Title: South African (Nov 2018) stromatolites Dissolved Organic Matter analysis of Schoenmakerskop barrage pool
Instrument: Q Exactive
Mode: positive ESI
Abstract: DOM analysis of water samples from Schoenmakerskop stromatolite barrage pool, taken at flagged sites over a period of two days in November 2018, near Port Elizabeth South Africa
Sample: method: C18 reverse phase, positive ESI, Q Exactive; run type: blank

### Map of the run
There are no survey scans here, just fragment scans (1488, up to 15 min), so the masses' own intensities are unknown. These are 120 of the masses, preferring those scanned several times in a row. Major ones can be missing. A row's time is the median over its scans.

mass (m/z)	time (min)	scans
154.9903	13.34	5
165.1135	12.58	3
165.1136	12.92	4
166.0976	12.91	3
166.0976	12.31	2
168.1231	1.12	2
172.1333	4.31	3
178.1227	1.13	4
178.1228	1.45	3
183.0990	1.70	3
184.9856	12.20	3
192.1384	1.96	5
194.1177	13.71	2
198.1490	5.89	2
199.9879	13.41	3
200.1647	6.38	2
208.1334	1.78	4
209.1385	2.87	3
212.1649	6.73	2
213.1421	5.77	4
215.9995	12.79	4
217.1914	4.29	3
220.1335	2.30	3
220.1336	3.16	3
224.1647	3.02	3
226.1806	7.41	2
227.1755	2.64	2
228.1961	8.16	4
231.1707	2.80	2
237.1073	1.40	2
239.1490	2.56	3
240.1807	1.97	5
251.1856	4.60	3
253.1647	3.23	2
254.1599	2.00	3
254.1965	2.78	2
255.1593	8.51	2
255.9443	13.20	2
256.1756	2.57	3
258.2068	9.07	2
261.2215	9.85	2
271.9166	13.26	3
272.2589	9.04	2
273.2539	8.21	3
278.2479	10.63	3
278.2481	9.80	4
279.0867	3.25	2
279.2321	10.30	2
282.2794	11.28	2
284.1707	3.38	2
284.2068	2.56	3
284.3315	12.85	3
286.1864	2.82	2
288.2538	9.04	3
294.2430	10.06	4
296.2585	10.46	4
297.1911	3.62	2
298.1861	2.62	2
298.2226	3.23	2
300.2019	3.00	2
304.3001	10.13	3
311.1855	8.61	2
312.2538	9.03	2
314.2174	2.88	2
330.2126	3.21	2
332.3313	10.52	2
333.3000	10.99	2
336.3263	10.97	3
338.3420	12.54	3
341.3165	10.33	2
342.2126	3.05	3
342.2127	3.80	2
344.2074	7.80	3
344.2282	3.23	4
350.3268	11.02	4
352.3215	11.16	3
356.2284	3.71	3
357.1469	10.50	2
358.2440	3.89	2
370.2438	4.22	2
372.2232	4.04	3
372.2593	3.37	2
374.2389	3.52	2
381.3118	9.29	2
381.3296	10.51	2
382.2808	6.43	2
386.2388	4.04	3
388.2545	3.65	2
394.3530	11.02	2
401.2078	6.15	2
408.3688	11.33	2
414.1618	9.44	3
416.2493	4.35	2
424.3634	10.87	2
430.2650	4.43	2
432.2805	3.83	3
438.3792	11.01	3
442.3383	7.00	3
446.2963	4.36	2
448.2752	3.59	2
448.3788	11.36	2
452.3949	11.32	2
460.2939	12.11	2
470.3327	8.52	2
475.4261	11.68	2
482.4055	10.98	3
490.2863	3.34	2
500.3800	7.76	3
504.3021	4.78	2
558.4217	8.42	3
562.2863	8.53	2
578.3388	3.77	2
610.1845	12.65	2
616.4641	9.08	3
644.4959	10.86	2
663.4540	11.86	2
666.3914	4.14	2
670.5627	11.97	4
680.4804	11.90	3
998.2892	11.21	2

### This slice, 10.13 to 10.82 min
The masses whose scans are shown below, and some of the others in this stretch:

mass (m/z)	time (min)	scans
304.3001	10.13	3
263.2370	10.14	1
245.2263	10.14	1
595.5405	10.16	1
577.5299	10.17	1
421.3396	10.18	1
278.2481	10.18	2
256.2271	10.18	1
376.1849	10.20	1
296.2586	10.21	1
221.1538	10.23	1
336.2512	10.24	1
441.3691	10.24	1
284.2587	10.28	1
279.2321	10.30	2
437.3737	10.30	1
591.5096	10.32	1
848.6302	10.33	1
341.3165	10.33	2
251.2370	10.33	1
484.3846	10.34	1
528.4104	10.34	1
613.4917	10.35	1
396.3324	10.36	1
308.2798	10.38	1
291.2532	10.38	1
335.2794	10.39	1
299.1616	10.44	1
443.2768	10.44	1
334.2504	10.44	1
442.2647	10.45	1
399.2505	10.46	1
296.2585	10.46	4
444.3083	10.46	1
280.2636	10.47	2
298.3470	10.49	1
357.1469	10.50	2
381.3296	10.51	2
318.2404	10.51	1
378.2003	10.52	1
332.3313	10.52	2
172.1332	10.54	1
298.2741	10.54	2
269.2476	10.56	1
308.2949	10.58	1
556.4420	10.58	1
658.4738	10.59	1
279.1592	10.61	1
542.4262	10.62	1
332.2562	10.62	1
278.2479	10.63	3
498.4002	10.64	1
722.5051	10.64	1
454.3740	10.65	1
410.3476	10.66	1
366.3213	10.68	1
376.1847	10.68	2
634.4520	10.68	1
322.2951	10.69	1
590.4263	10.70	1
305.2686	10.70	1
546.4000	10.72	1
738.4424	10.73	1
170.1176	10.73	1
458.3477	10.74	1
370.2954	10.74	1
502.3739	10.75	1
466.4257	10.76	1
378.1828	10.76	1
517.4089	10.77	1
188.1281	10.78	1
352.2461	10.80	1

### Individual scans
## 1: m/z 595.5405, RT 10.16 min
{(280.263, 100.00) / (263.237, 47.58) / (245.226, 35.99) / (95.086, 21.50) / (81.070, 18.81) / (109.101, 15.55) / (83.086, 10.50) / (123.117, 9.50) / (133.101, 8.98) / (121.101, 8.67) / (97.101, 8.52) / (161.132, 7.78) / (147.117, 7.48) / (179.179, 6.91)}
Ion formula probably C36H71N2O4+.
Assigned peaks:
81.070 C6H9+
83.086 C6H11+
95.086 C7H11+
97.101 C7H13+
109.101 C8H13+
121.101 C9H13+
123.117 C9H15+
133.101 C10H13+
147.117 C11H15+
161.132 C12H17+
179.179 C13H23+
245.226 C18H29+
263.237 C18H31O+
280.263 C18H34NO+

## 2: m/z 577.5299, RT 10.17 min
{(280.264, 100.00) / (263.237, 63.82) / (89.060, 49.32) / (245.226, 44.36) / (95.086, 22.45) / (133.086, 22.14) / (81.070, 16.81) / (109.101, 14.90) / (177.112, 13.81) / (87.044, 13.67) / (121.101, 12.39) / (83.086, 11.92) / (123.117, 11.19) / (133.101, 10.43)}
Ion formula probably C36H69N2O3+.
Assigned peaks:
81.070 C6H9+
83.086 C6H11+
87.044 C4H7O2+
95.086 C7H11+
109.101 C8H13+
121.101 C9H13+
123.117 C9H15+
133.101 C10H13+
245.226 C18H29+
263.237 C18H31O+
280.264 C18H34NO+

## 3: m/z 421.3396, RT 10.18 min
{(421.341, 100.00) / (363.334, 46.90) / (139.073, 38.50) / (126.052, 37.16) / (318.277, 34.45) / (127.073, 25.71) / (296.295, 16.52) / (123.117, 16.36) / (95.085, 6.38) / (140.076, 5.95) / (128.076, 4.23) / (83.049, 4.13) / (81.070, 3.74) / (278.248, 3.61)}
Small ions: 123.117 C9H15+, 95.085 C7H11+, 83.049 C5H7O+, 81.070 C6H9+.

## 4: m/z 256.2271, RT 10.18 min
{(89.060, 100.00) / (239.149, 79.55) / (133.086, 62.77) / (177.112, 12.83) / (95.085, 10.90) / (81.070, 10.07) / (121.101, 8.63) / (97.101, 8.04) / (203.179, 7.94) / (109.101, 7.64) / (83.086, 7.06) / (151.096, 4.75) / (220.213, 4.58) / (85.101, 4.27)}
Likely formula C15H26O2 ([M+NH4]+, ion C15H30NO2+).

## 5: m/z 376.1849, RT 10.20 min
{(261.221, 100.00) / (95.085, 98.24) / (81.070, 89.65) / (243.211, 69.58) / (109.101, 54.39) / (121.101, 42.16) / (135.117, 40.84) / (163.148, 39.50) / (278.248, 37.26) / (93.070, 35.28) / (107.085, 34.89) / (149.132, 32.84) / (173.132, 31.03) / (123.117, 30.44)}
Small ions: 173.132 C13H17+, 163.148 C12H19+, 149.132 C11H17+, 135.117 C10H15+, 123.117 C9H15+, 121.101 C9H13+, 109.101 C8H13+, 107.085 C8H11+, 95.085 C7H11+, 93.070 C7H9+, 81.070 C6H9+.

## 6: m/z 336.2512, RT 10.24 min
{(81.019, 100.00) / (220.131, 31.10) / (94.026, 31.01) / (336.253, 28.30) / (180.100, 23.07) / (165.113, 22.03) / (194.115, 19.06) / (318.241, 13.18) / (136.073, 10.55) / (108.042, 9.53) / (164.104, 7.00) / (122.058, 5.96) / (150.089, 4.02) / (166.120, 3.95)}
Likely formula C18H35NO3 ([M+Na]+, ion C18H35NNaO3+).
Assigned peaks:
94.026 C3H5NNaO+
108.042 C4H7NNaO+
122.058 C5H9NNaO+
136.073 C6H11NNaO+
150.089 C7H13NNaO+ (C11H22O2 lost)
164.104 C8H15NNaO+ (C10H20O2 lost)
180.100 C8H15NNaO2+ (C10H20O lost)
194.115 C9H17NNaO2+ (C9H18O lost)
220.131 C11H19NNaO2+ (C7H16O lost)
318.241 C18H33NNaO2+ (H2O lost)
336.253 precursor

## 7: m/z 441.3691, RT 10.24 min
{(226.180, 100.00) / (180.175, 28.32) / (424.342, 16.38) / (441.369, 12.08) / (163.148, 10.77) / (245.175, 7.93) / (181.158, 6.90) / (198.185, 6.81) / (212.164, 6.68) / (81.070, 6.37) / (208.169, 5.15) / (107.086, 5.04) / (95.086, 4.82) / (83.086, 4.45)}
Ion formula probably C25H49N2O4+. A better scan would help confirm this.
Assigned peaks:
81.070 C6H9+
83.086 C6H11+
95.086 C7H11+
107.086 C8H11+
163.148 C12H19+
180.175 C12H22N+
181.158 C12H21O+
198.185 C12H24NO+
208.169 C13H22NO+
212.164 C12H22NO2+
226.180 C13H24NO2+
245.175 C13H25O4+ (C12H24N2 lost)
424.342 C25H46NO4+ (NH3 lost)
441.369 precursor

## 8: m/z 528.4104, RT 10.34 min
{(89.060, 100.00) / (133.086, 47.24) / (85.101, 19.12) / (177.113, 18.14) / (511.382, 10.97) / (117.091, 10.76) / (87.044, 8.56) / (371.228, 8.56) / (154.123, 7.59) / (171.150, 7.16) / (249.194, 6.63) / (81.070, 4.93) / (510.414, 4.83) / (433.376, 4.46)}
Tentatively CCCCCCCCCCOCCOCCOCCOCCOCCOCCOCCOCCO or a related isomer (C26H54O9, [M+NH4]+).
Assigned peaks:
81.070 C6H9+
85.101 C6H13+
87.044 C4H7O2+
89.060 C4H9O2+
117.091 C6H13O2+
133.086 C6H13O3+
154.123 C9H16NO+
177.113 C8H17O4+
371.228 C16H35O9+ (C10H23N lost)

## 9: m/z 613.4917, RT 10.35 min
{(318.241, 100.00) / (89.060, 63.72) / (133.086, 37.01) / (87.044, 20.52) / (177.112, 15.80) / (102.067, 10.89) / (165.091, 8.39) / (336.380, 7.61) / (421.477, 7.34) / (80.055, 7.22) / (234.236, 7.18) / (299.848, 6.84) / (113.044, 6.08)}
Tentatively the lipid FA 18:2;O amide (C18H33NO2, [2M+Na]+). This ion alone may not settle the call.
Assigned peaks:
87.044 C4H7O2+
165.091 C10H13O2+
318.241 C18H33NNaO2+
421.477 C30H61+ (C6H5N2NaO4 lost)

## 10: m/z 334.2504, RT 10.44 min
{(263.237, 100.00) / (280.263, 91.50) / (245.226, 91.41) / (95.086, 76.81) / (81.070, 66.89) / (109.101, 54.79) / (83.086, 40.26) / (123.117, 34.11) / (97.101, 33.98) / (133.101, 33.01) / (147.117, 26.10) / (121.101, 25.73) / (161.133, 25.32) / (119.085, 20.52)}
Small ions: 161.133 C12H17+, 147.117 C11H15+, 133.101 C10H13+, 123.117 C9H15+, 121.101 C9H13+, 119.085 C9H11+, 109.101 C8H13+, 97.101 C7H13+, 95.086 C7H11+, 83.086 C6H11+, 81.070 C6H9+.

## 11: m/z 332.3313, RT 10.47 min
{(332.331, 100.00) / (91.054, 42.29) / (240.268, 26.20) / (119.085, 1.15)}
[M]+ of C23H42N: Benzyl-dimethyl-tetradecylammonium, CCCCCCCCCCCCCC[N+](C)(C)Cc1ccccc1, or an isomer much like it.
Assigned peaks:
91.054 C7H7+
240.268 C16H34N+ (C7H8 lost)
332.331 precursor

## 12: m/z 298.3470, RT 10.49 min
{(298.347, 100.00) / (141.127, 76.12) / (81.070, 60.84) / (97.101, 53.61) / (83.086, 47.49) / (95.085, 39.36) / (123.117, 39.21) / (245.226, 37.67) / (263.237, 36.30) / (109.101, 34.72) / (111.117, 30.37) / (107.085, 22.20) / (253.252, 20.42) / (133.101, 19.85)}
Ion formula probably C20H44N+.

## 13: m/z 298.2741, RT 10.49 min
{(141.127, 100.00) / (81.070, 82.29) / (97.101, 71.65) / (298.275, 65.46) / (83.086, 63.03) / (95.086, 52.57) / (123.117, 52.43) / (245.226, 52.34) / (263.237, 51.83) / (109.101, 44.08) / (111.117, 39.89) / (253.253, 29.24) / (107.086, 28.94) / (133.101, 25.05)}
The ion is C18H36NO2+.
Assigned peaks:
81.070 C6H9+
83.086 C6H11+
95.086 C7H11+
97.101 C7H13+
107.086 C8H11+
109.101 C8H13+ (C10H23NO2 lost)
111.117 C8H15+ (C10H21NO2 lost)
123.117 C9H15+ (C9H21NO2 lost)
133.101 C10H13+
141.127 C9H17O+ (C9H19NO lost)
245.226 C18H29+ (2 H2O + NH3 lost)
253.253 C17H33O+ (CH3NO lost)
263.237 C18H31O+ (H2O + NH3 lost)
298.275 precursor

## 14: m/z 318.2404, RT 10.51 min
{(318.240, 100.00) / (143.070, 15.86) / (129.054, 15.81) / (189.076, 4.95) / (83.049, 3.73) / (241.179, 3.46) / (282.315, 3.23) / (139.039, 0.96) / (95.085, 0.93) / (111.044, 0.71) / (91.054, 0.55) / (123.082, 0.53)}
The ion is C18H33NNaO2+. This ion alone may not settle the call.
Assigned peaks:
83.049 C5H7O+
95.085 C7H11+
111.044 C6H7O2+
318.240 precursor

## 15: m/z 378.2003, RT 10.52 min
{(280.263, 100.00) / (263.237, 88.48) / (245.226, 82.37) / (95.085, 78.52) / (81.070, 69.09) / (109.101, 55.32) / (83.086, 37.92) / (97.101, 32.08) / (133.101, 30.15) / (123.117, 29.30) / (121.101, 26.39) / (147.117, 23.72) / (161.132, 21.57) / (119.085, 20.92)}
Small ions: 161.132 C12H17+, 147.117 C11H15+, 133.101 C10H13+, 123.117 C9H15+, 121.101 C9H13+, 119.085 C9H11+, 109.101 C8H13+, 97.101 C7H13+, 95.085 C7H11+, 83.086 C6H11+, 81.070 C6H9+.

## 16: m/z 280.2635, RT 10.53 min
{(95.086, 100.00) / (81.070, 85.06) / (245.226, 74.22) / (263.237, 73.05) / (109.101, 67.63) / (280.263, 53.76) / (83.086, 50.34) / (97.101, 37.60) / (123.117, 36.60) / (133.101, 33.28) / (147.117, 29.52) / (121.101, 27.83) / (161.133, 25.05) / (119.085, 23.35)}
The ion is C18H34NO+. Class: Fatty Acyls.
Assigned peaks:
81.070 C6H9+ (C12H25NO lost)
83.086 C6H11+ (C12H23NO lost)
95.086 C7H11+ (C11H23NO lost)
97.101 C7H13+ (C11H21NO lost)
109.101 C8H13+ (C10H21NO lost)
119.085 C9H11+
121.101 C9H13+ (C9H21NO lost)
123.117 C9H15+ (C9H19NO lost)
133.101 C10H13+
147.117 C11H15+
245.226 C18H29+ (H2O + NH3 lost)
263.237 C18H31O+ (NH3 lost)
280.263 precursor

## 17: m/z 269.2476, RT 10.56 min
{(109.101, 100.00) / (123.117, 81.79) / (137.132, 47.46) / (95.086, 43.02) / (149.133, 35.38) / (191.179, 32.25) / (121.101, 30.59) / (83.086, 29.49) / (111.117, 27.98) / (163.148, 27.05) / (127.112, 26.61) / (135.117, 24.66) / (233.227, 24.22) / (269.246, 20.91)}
Likely formula C17H32O2 ([M+H]+, ion C17H33O2+).
Assigned peaks:
83.086 C6H11+ (C11H22O2 lost)
95.086 C7H11+ (C10H22O2 lost)
109.101 C8H13+ (C9H20O2 lost)
111.117 C8H15+ (C9H18O2 lost)
121.101 C9H13+
123.117 C9H15+ (C8H18O2 lost)
127.112 C8H15O+ (C9H18O lost)
135.117 C10H15+
137.132 C10H17+ (C7H16O2 lost)
191.179 C14H23+
233.227 C17H29+ (2 H2O lost)
269.246 precursor

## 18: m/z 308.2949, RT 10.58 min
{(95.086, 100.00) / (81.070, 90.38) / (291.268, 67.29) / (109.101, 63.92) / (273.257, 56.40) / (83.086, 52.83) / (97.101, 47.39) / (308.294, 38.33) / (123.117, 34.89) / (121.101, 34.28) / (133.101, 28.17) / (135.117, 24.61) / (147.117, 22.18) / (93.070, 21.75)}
Tentatively the lipid FA 20:2 amide (C20H37NO, [M+H]+).
Assigned peaks:
81.070 C6H9+
83.086 C6H11+
93.070 C7H9+
95.086 C7H11+
97.101 C7H13+
109.101 C8H13+ (C12H25NO lost)
121.101 C9H13+ (C11H25NO lost)
123.117 C9H15+ (C11H23NO lost)
133.101 C10H13+
135.117 C10H15+ (C10H23NO lost)
147.117 C11H15+
273.257 C20H33+ (H2O + NH3 lost)
291.268 C20H35O+ (NH3 lost)
308.294 precursor

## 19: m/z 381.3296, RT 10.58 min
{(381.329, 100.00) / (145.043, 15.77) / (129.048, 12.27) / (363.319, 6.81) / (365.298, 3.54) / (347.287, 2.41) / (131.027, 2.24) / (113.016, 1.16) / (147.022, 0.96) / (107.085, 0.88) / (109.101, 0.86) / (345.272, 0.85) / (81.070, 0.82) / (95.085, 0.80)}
Mass differences fit H2O to 363.319. Small ions: 109.101 C8H13+, 107.085 C8H11+, 95.085 C7H11+, 81.070 C6H9+.

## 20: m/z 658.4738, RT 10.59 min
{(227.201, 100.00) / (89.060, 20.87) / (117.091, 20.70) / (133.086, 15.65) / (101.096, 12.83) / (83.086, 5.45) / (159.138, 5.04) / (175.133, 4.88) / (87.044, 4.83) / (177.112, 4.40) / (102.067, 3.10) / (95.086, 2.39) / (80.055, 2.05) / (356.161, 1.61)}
Likely CCCCCCCCCCCC(=O)OCCOCCOCCOCCOCCOCCOCCOCCOCCOCCO or a close isomer (C32H64O12, [M+NH4]+).
Assigned peaks:
83.086 C6H11+
87.044 C4H7O2+
89.060 C4H9O2+
101.096 C6H13O+
117.091 C6H13O2+
133.086 C6H13O3+
159.138 C9H19O2+
175.133 C9H19O3+
177.112 C8H17O4+
227.201 C14H27O2+

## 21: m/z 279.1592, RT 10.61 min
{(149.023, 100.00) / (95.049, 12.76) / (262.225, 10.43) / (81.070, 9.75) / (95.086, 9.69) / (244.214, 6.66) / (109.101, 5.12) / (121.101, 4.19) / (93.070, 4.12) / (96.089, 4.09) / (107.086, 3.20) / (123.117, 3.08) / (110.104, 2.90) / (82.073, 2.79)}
Likely formula C16H22O4 ([M+H]+, ion C16H23O4+).
Ranked candidates for C16H22O4 [M+H]+:
Dibutyl phthalate, CCCCOC(=O)c1ccccc1C(=O)OCCCC (19%)
Octyl hydrogen phthalate, CCCCCCCCOC(=O)c1ccccc1C(=O)O (6%)
Diisobutyl phthalate, CC(C)COC(=O)c1ccccc1C(=O)OCC(C)C (6%)
2-O-butan-2-yl 1-O-butyl benzene-1,2-dicarboxylate, CCCCOC(=O)c1ccccc1C(=O)OC(C)CC (4%)
other (65%)
Assigned peaks:
81.070 C6H9+ (C10H14O4 lost)
93.070 C7H9+ (C9H14O4 lost)
95.049 C6H7O+ (C10H16O3 lost)
95.086 C7H11+ (C9H12O4 lost)
109.101 C8H13+ (C8H10O4 lost)
121.101 C9H13+ (C7H10O4 lost)
149.023 C8H5O3+ (C8H18O lost)

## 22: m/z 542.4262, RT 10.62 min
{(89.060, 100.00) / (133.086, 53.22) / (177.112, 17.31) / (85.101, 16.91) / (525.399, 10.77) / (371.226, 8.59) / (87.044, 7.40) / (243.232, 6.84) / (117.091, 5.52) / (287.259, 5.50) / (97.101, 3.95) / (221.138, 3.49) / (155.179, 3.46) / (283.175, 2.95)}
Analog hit: Polidocanol | CCCCCCCCCCCCOCCOCCOCCOCCOCCOCCOCCOCCOCCO | [M+NH4]+ | delta -58.0419 | -C3H6O. So [M+NH4]+ of C27H56O9. The link is tentative.
Assigned peaks:
85.101 C6H13+
87.044 C4H7O2+
89.060 C4H9O2+
97.101 C7H13+
117.091 C6H13O2+
133.086 C6H13O3+
155.179 C11H23+
177.112 C8H17O4+
221.138 C10H21O5+
243.232 C15H31O2+
283.175 C12H27O7+
525.399 C27H57O9+ (NH3 lost)

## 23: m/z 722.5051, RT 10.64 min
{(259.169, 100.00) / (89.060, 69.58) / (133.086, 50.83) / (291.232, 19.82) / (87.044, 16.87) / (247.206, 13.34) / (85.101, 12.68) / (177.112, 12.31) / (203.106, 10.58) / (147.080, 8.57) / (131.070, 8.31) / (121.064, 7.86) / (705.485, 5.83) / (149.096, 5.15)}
Tentatively CCCCCCCCCc1ccc(OCCOCCOCCOCCOCCOCCOCCOCCOCCOCCOCCO)cc1 or a related isomer (C37H68O12, [M+NH4]+).
Ranked candidates for C37H68O12 [M+NH4]+:
CCCCCCCCCc1ccc(OCCOCCOCCOCCOCCOCCOCCOCCOCCOCCOCCO)cc1 (34%)
CCCCCCC(C)(C)c1ccc(OCCOCCOCCOCCOCCOCCOCCOCCOCCOCCOCCO)cc1 (9%)
CCC(C)CCC(CC)c1ccc(OCCOCCOCCOCCOCCOCCOCCOCCOCCOCCOCCO)cc1 (4%)
other (53%)
Assigned peaks:
85.101 C6H13+
87.044 C4H7O2+
89.060 C4H9O2+
121.064 C8H9O+
131.070 C6H11O3+
133.086 C6H13O3+
147.080 C10H11O+
149.096 C10H13O+
177.112 C8H17O4+
203.106 C13H15O2+
247.206 C17H27O+
259.169 C17H23O2+
291.232 C19H31O2+

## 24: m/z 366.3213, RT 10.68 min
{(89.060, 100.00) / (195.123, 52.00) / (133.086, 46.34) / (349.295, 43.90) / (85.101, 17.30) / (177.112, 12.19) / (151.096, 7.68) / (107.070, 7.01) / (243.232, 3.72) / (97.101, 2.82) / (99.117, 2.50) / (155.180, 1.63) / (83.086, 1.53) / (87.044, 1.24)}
Likely formula C19H40O5 ([M+NH4]+, ion C19H44NO5+). Class: Organooxygen compounds.
Ranked candidates for C19H40O5 [M+NH4]+:
2-[2-[2-(2-undecoxyethoxy)ethoxy]ethoxy]ethanol, CCCCCCCCCCCOCCOCCOCCOCCO (49%)
other (51%)
Assigned peaks:
85.101 C6H13+
107.070 C4H11O3+
151.096 C6H15O4+
195.123 C8H19O5+ (C11H25N lost)
349.295 C19H41O5+ (NH3 lost)

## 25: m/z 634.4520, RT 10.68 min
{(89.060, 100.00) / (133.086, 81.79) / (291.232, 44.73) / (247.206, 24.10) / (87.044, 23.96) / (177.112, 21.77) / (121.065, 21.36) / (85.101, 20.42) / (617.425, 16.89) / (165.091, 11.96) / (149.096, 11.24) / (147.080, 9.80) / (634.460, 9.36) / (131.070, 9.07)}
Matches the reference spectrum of Nonoxynol-9. Formula C33H60O10, ion [M+NH4]+, structure CCCCCCCCCc1ccc(OCCOCCOCCOCCOCCOCCOCCOCCOCCO)cc1.
Assigned peaks:
85.101 C6H13+ (piece *CCCCCC)
87.044 C4H7O2+
89.060 C4H9O2+ (piece *CCOCCO)
121.065 C8H9O+
131.070 C6H11O3+
133.086 C6H13O3+ (piece *CCOCCOCCO)
147.080 C10H11O+
149.096 C10H13O+
165.091 C10H13O2+
177.112 C8H17O4+ (piece *CCOCCOCCOCCO)
247.206 C17H27O+ (piece *CCOc1ccc(CCCCCCCCC)cc1)
291.232 C19H31O2+ (piece *CCOCCOc1ccc(CCCCCCCCC)cc1)
617.425 C33H61O10+ (NH3 lost)
634.460 precursor

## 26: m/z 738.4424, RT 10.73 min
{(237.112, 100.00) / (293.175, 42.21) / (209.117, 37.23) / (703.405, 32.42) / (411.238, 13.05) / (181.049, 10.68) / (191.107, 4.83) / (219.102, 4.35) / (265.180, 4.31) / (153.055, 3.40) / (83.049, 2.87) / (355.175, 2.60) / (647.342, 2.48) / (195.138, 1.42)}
Mass differences fit H2O + NH3 to 703.405. Formula candidates: C39H64NO12+, score 0.75. Under C39H64NO12+: assigned product ions: 703.405 C39H59O11+, 411.238 C22H35O7+, 293.175 C17H25O4+, 265.180 C16H25O3+, 237.112 C13H17O4+, 219.102 C13H15O3+, 209.117 C12H17O3+, 191.107 C12H15O2+, 181.049 C9H9O4+.

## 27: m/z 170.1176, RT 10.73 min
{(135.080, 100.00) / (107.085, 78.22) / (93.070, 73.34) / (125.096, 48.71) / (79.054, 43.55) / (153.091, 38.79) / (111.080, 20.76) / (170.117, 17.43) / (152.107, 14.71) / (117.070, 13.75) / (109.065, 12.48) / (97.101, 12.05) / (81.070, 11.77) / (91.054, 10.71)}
The ion is C9H16NO2+.
Assigned peaks:
79.054 C6H7+ (C3H9NO2 lost)
81.070 C6H9+ (C3H7NO2 lost)
91.054 C7H7+
93.070 C7H9+ (C2H7NO2 lost)
97.101 C7H13+ (C2H3NO2 lost)
107.085 C8H11+ (CH5NO2 lost)
109.065 C7H9O+ (C2H7NO lost)
111.080 C7H11O+ (C2H5NO lost)
117.070 C9H9+ (2 H2O + NH3 lost)
125.096 C8H13O+ (CH3NO lost)
135.080 C9H11O+ (H2O + NH3 lost)
152.107 C9H14NO+ (H2O lost)
153.091 C9H13O2+ (NH3 lost)
170.117 precursor

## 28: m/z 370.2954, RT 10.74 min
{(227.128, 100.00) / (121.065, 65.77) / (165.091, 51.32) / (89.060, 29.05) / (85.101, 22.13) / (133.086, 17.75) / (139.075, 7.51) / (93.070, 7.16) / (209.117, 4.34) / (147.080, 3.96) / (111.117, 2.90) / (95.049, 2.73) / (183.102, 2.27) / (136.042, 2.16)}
Likely formula C21H36O4 ([M+NH4]+, ion C21H40NO4+).
Ranked candidates for C21H36O4 [M+NH4]+:
CCCCCCC(C)(C)c1ccc(OCCOCCOCCO)cc1 (29%)
other (71%)
Assigned peaks:
85.101 C6H13+
93.070 C7H9+
121.065 C8H9O+
139.075 C8H11O2+
165.091 C10H13O2+
227.128 C12H19O4+ (C9H21N lost)

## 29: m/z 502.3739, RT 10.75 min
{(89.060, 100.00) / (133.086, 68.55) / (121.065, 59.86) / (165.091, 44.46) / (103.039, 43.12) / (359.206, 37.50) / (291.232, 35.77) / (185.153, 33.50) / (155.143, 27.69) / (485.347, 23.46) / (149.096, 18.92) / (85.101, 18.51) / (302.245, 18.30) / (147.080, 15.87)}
The ion is C27H52NO7+.
Assigned peaks:
85.101 C6H13+
103.039 C4H7O3+
121.065 C8H9O+
147.080 C10H11O+
149.096 C10H13O+
155.143 C10H19O+
165.091 C10H13O2+
185.153 C11H21O2+
359.206 C18H31O7+ (C9H21N lost)
485.347 C27H49O7+ (NH3 lost)

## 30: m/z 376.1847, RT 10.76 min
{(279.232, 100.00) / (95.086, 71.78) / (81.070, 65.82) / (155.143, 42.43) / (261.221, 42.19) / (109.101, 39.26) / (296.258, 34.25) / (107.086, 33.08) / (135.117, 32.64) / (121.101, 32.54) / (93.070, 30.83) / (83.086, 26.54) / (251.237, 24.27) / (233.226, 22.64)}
Small ions: 155.143 C10H19O+, 135.117 C10H15+, 121.101 C9H13+, 109.101 C8H13+, 107.086 C8H11+, 95.086 C7H11+, 93.070 C7H9+, 83.086 C6H11+, 81.070 C6H9+. Formula candidates: C18H35BrNO2+, score 0.39.

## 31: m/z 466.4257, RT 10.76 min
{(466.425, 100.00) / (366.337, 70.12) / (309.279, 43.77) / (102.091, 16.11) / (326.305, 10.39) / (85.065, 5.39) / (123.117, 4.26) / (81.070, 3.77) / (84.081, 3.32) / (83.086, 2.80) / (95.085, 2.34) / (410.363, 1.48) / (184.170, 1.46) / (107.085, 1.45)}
The ion is C29H56NO3+.
Assigned peaks:
81.070 C6H9+
84.081 C5H10N+
85.065 C5H9O+
102.091 C5H12NO+
123.117 C9H15+
309.279 C20H37O2+ (C9H19NO lost)
326.305 C20H40NO2+ (C9H16O lost)
366.337 C23H44NO2+ (C6H12O lost)
466.425 precursor

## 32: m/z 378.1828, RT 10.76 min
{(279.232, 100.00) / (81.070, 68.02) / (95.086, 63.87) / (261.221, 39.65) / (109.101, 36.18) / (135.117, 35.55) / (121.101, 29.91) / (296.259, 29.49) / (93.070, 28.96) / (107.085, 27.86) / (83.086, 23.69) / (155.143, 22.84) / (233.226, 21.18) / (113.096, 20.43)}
Small ions: 155.143 C10H19O+, 135.117 C10H15+, 121.101 C9H13+, 113.096 C7H13O+, 109.101 C8H13+, 107.085 C8H11+, 95.086 C7H11+, 93.070 C7H9+, 83.086 C6H11+, 81.070 C6H9+.

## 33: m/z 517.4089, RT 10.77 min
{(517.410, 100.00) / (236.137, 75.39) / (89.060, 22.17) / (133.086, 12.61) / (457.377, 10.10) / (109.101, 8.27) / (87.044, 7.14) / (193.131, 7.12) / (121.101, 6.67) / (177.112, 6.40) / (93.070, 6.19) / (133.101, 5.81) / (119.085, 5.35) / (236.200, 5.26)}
Small ions: 133.101 C10H13+, 133.086 C6H13O3+, 121.101 C9H13+, 119.085 C9H11+, 109.101 C8H13+, 93.070 C7H9+, 89.060 C4H9O2+, 87.044 C4H7O2+.

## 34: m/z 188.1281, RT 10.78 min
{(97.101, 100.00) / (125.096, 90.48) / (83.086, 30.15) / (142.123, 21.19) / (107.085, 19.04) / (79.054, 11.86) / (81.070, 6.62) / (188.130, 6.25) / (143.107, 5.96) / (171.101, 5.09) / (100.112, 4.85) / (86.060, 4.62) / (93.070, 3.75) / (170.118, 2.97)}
Likely formula C9H17NO3 ([M+H]+, ion C9H18NO3+).
Assigned peaks:
79.054 C6H7+
81.070 C6H9+ (C3H9NO3 lost)
83.086 C6H11+ (C3H7NO3 lost)
86.060 C4H8NO+ (C5H10O2 lost)
97.101 C7H13+ (C2H5NO3 lost)
100.112 C6H14N+ (C3H4O3 lost)
107.085 C8H11+
125.096 C8H13O+ (CH5NO2 lost)
142.123 C8H16NO+ (CH2O2 lost)
143.107 C8H15O2+ (CH3NO lost)
171.101 C9H15O3+ (NH3 lost)
188.130 precursor

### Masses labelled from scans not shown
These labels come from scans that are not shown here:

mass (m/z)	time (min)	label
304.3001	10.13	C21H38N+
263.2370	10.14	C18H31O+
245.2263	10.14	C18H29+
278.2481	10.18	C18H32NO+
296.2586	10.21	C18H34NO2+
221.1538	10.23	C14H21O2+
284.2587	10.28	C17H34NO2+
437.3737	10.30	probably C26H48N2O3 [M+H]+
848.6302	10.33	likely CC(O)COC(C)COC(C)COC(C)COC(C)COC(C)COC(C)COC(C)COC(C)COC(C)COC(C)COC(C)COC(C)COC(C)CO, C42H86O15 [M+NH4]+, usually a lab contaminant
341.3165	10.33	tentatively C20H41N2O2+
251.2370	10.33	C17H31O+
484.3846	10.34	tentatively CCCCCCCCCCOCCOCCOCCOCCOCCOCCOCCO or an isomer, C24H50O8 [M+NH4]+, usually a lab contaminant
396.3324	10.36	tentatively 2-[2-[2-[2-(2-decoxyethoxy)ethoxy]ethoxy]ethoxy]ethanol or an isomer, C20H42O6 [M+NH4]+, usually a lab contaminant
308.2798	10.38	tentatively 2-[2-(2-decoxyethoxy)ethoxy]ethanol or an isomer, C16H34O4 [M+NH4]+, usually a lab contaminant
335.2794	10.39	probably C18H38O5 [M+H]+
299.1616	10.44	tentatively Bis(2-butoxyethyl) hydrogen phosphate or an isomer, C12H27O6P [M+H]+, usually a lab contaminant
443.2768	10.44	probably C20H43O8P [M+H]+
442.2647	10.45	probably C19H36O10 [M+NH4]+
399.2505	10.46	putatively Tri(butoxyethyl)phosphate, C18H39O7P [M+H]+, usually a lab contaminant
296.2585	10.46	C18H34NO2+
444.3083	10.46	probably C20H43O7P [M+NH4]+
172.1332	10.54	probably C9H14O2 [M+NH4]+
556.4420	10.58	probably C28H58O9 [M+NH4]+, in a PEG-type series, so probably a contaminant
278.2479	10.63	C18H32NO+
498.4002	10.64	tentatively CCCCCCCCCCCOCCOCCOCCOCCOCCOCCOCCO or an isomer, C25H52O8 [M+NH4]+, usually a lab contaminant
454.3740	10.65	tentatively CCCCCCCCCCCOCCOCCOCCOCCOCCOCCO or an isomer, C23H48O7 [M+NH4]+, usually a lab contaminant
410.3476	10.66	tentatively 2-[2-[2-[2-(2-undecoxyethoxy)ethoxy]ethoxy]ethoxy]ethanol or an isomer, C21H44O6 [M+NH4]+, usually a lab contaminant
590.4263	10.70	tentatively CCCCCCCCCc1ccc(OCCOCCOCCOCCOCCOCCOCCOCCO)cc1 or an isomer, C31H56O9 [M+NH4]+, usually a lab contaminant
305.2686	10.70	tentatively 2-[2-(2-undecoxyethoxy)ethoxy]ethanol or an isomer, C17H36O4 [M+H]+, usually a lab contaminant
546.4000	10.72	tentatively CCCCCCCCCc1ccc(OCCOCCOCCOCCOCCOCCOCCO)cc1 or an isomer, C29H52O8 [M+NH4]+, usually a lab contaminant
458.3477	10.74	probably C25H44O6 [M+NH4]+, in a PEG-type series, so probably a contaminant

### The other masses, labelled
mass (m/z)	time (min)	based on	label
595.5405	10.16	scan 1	tentatively C36H71N2O4+
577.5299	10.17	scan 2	tentatively C36H69N2O3+
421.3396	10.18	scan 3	unassigned
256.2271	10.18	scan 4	probably C15H26O2 [M+NH4]+
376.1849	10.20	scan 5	unassigned
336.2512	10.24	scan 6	probably C18H35NO3 [M+Na]+
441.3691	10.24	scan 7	tentatively C25H49N2O4+
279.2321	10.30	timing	probably [M+H-NH3]+ of the molecule that gives 613.4917 (tentatively FA 18:2;O amide)
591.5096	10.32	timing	probably [2M+H]+ of the molecule that gives 613.4917 (tentatively FA 18:2;O amide)
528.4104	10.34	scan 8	tentatively CCCCCCCCCCOCCOCCOCCOCCOCCOCCOCCOCCO or an isomer, C26H54O9 [M+NH4]+, usually a lab contaminant
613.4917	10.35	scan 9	tentatively FA 18:2;O amide, C18H33NO2 [2M+Na]+
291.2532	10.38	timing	probably [M+H]+ of the molecule that gives 308.2798 (tentatively 2-[2-(2-decoxyethoxy)ethoxy]ethanol or an isomer), usually a lab contaminant
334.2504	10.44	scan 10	unassigned
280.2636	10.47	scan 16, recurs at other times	C18H34NO+ (perhaps background, or a peak's tail)
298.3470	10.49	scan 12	tentatively C20H44N+
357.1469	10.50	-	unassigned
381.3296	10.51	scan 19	unassigned
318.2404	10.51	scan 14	probably C18H33NNaO2+
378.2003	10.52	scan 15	unassigned
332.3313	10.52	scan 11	Benzyl-dimethyl-tetradecylammonium or an isomer, C23H42N [M]+, usually a lab contaminant
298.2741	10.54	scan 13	C18H36NO2+
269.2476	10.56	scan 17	probably C17H32O2 [M+H]+
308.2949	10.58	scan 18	tentatively FA 20:2 amide, C20H37NO [M+H]+
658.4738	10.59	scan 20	likely CCCCCCCCCCCC(=O)OCCOCCOCCOCCOCCOCCOCCOCCOCCOCCO or an isomer, C32H64O12 [M+NH4]+, usually a lab contaminant
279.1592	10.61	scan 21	probably C16H22O4 [M+H]+
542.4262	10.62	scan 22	probably C27H56O9 [M+NH4]+, in a PEG-type series, so probably a contaminant
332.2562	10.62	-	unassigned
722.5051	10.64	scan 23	tentatively CCCCCCCCCc1ccc(OCCOCCOCCOCCOCCOCCOCCOCCOCCOCCOCCO)cc1 or an isomer, C37H68O12 [M+NH4]+, usually a lab contaminant
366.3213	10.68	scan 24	probably C19H40O5 [M+NH4]+, in a PEG-type series, so probably a contaminant
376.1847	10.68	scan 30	unassigned
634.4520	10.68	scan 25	putatively Nonoxynol-9, C33H60O10 [M+NH4]+, usually a lab contaminant
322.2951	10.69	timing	probably [M+NH4]+ of the molecule that gives 305.2686 (tentatively 2-[2-(2-undecoxyethoxy)ethoxy]ethanol or an isomer), usually a lab contaminant
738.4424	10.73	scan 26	unassigned
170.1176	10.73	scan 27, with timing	probably [M+H-H2O]+ of the molecule that gives 188.1281 (C9H17NO3)
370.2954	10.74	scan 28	probably C21H36O4 [M+NH4]+, in a PEG-type series, so probably a contaminant
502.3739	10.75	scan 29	C27H52NO7+, in a PEG-type series, so probably a contaminant
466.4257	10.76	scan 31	C29H56NO3+
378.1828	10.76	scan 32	unassigned
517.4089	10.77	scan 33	unassigned
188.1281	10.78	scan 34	probably C9H17NO3 [M+H]+
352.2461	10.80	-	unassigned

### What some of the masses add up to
- At 10.35 min, 3 masses probably come from one molecule, tentatively FA 18:2;O amide (C18H33NO2): 613.4917 [2M+Na]+, 591.5096 [2M+H]+ and 279.2321 [M+H-NH3]+.
- At 10.38 min, 2 masses probably come from one molecule, tentatively 2-[2-(2-decoxyethoxy)ethoxy]ethanol or an isomer (C16H34O4), usually a lab contaminant: 308.2798 [M+NH4]+ and 291.2532 [M+H]+.
- At 10.70 min, 2 masses probably come from one molecule, tentatively 2-[2-(2-undecoxyethoxy)ethoxy]ethanol or an isomer (C17H36O4), usually a lab contaminant: 305.2686 [M+H]+ and 322.2951 [M+NH4]+.
- At 10.78 min, 2 masses probably come from one molecule, C9H17NO3: 188.1281 [M+H]+ and 170.1176 [M+H-H2O]+.